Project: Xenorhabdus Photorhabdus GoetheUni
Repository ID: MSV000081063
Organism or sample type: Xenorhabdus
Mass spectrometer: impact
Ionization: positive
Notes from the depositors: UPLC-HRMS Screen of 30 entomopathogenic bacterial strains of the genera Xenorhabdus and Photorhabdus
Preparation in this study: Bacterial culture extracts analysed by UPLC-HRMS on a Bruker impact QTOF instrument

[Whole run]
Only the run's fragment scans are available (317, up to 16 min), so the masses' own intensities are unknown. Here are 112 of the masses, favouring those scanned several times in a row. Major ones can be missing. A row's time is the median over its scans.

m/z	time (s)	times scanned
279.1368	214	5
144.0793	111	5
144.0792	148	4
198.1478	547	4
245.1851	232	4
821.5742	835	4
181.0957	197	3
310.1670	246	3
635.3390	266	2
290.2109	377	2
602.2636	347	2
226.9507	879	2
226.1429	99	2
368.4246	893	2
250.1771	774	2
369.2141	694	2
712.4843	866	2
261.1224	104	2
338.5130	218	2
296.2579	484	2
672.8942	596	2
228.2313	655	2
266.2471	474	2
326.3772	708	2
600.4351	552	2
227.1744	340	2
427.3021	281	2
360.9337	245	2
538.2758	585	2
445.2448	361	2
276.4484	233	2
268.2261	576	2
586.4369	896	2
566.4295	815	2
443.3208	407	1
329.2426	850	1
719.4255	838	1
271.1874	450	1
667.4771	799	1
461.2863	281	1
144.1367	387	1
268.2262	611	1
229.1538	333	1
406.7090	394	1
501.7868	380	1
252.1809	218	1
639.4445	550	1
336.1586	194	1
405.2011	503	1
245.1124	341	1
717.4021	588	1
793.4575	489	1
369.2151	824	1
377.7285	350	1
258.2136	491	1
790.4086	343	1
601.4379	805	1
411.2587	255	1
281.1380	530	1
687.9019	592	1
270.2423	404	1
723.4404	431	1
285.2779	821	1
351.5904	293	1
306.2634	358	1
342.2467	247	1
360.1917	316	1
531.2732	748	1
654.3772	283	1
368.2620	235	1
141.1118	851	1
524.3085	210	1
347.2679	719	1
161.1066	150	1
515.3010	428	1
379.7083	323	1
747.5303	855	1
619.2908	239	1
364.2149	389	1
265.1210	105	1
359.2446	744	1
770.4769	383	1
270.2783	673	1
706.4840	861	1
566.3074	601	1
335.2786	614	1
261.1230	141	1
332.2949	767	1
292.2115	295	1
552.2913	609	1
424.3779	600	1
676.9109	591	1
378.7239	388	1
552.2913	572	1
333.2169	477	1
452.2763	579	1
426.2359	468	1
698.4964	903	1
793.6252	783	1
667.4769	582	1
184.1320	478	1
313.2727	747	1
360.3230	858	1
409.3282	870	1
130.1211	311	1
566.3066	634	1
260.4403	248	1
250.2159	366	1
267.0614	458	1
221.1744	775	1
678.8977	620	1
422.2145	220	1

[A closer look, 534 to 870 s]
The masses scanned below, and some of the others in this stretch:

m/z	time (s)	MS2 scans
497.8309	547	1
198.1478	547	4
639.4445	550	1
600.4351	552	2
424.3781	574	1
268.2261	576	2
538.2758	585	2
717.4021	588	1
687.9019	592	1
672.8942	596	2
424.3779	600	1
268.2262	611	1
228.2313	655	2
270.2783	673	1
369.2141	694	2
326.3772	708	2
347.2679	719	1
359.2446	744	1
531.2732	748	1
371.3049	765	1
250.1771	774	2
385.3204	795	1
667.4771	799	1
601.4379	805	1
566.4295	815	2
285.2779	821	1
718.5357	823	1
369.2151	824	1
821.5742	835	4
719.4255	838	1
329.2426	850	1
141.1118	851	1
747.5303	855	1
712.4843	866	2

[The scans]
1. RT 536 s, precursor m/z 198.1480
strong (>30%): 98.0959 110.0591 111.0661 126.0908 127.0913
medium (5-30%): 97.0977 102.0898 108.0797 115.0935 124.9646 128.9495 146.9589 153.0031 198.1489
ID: Likely formula C11H19NO2 ([M+H]+, ion C11H20NO2+).
Peaks:
  198.1489 precursor
  126.0908 C7H12NO+ (loss of C4H8O)
  110.0591 C6H8NO+ (loss of C5H12O)
  108.0797 C7H10N+ (loss of C4H10O2)
  102.0898 C5H12NO+ (loss of C6H8O)
  98.0959 C6H12N+

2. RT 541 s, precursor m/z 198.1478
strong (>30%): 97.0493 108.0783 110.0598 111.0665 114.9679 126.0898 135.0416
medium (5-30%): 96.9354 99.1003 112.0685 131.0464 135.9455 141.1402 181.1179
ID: Likely formula C11H19NO2 ([M+H]+, ion C11H20NO2+). Much of the strong signal is not assigned to this ion.

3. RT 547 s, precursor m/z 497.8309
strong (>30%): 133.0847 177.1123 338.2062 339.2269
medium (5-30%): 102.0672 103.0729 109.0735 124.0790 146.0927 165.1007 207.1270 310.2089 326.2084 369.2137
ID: No confident match or formula.

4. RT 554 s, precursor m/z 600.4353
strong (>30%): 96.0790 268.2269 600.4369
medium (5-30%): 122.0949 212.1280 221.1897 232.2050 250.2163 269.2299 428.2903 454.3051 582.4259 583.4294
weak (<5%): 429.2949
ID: Precursor loses H2O to 582.4259. Candidate ion formulas, none certain: C33H63NO6P+ 0.59; C40H58NO3+ 0.31; C35H58N3O5+ 0.09. Top candidate: [M+H]+ of C33H62NO6P. Assuming C33H63NO6P+: assigned ions: 582.4259 C33H61NO5P+, 454.3051 C25H45NO4P+, 428.2903 C23H43NO4P+, 268.2269 C16H30NO2+, 250.2163 C16H28NO+, 232.2050 C16H26N+, 221.1897 C15H25O+, 212.1280 C11H18NO3+, 122.0949 C8H12N+, 96.0790 C6H10N+.

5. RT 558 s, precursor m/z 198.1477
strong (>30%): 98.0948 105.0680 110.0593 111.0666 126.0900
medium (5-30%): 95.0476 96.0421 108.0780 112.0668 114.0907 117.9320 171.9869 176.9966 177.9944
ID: Ion formula probably C11H20NO2+.
Peaks:
  126.0900 C7H12NO+ (loss of C4H8O)
  114.0907 C6H12NO+ (loss of C5H8O)
  110.0593 C6H8NO+ (loss of C5H12O)
  108.0780 C7H10N+ (loss of C4H10O2)
  105.0680 C8H9+
  98.0948 C6H12N+
  96.0421 C5H6NO+
  95.0476 C6H7O+

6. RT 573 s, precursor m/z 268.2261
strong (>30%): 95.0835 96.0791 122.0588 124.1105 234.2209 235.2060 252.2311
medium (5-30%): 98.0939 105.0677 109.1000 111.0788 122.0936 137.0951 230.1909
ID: Composition C16H30NO2+; not identified further.
Peaks:
  137.0951 C9H13O+
  124.1105 C8H14N+
  122.0936 C8H12N+
  122.0588 C7H8NO+
  111.0788 C7H11O+
  109.1000 C8H13+
  105.0677 C8H9+
  98.0939 C6H12N+
  96.0791 C6H10N+
  95.0835 C7H11+

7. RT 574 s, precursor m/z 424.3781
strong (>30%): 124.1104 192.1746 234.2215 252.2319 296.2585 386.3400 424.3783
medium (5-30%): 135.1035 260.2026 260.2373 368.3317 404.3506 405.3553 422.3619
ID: Ion formula probably C26H50NO3+.
Peaks:
  424.3783 precursor
  296.2585 C18H34NO2+
  252.2319 C16H30NO+
  234.2215 C16H28N+
  192.1746 C13H22N+
  124.1104 C8H14N+

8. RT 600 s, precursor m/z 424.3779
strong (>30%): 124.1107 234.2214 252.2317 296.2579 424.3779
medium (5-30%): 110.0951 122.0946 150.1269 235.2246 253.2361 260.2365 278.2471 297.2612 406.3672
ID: Composition C26H50NO3+; not identified further.
Peaks:
  424.3779 precursor
  406.3672 C26H48NO2+ (loss of H2O)
  296.2579 C18H34NO2+
  278.2471 C18H32NO+
  252.2317 C16H30NO+
  234.2214 C16H28N+
  150.1269 C10H16N+
  124.1107 C8H14N+
  122.0946 C8H12N+
  110.0951 C7H12N+

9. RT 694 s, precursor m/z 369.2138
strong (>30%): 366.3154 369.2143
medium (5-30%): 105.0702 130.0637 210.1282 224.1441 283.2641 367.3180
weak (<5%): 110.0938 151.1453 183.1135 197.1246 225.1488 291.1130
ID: No annotation.

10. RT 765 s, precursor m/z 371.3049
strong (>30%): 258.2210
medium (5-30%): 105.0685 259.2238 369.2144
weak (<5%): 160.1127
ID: Ion formula probably C24H39N2O+. This ion alone may not settle the call.
Peaks:
  258.2210 C18H28N+
  105.0685 C8H9+

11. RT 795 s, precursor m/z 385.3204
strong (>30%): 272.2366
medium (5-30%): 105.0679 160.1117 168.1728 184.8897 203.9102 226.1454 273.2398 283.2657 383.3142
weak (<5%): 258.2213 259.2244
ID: Small ions: 168.1728 C11H22N+. Candidate ion formulas, none certain: C25H41N2O+ 0.46.

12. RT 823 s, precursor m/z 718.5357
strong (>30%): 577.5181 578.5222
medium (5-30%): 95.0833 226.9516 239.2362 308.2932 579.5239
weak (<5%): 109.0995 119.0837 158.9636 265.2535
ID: phosphatidylethanolamine; PE 34:1; C39H76NO8P; [M+H]+. Sum composition; the individual chains are not resolved.
Peaks:
  577.5181 C37H69O4+
  308.2932 C20H38NO+
  239.2362 C16H31O+
  119.0837 C9H11+
  109.0995 C8H13+
  95.0833 C7H11+

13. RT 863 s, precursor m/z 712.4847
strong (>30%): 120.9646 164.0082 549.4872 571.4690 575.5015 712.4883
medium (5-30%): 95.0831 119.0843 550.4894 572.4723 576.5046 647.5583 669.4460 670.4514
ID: Likely formula C37H72NO8P ([M+Na]+, ion C37H72NNaO8P+). Class: Glycerophospholipids.
Peaks:
  712.4883 precursor
  669.4460 C35H67NaO8P+ (loss of C2H5N)
  575.5015 C35H68NaO4+
  571.4690 C35H64NaO4+
  549.4872 C35H65O4+
  119.0843 C9H11+

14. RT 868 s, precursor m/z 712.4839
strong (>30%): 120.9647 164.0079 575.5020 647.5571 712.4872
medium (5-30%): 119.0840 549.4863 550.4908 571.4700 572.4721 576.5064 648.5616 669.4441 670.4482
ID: Likely formula C37H72NO8P ([M+Na]+, ion C37H72NNaO8P+).
Peaks:
  712.4872 precursor
  669.4441 C35H67NaO8P+ (loss of C2H5N)
  575.5020 C35H68NaO4+
  571.4700 C35H64NaO4+
  119.0840 C9H11+

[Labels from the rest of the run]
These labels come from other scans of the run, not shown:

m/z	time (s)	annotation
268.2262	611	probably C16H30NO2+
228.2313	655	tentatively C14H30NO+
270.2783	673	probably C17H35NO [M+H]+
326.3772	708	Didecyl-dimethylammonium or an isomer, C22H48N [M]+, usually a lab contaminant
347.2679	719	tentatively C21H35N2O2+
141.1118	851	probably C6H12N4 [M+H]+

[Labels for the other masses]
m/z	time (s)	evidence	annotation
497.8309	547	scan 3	unknown
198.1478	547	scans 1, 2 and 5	probably C11H19NO2 [M+H]+
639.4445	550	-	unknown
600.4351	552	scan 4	unknown
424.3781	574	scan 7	tentatively C26H50NO3+
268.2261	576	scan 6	C16H30NO2+
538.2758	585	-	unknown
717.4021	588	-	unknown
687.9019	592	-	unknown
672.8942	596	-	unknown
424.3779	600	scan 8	C26H50NO3+
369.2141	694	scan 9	unknown
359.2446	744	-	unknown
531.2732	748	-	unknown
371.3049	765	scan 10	tentatively C24H39N2O+
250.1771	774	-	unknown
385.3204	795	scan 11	unknown
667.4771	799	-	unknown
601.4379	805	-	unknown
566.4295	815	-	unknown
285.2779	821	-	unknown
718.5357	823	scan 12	PE 34:1, C39H76NO8P [M+H]+
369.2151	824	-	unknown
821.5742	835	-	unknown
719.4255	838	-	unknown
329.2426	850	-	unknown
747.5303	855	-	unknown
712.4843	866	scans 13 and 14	probably C37H72NO8P [M+Na]+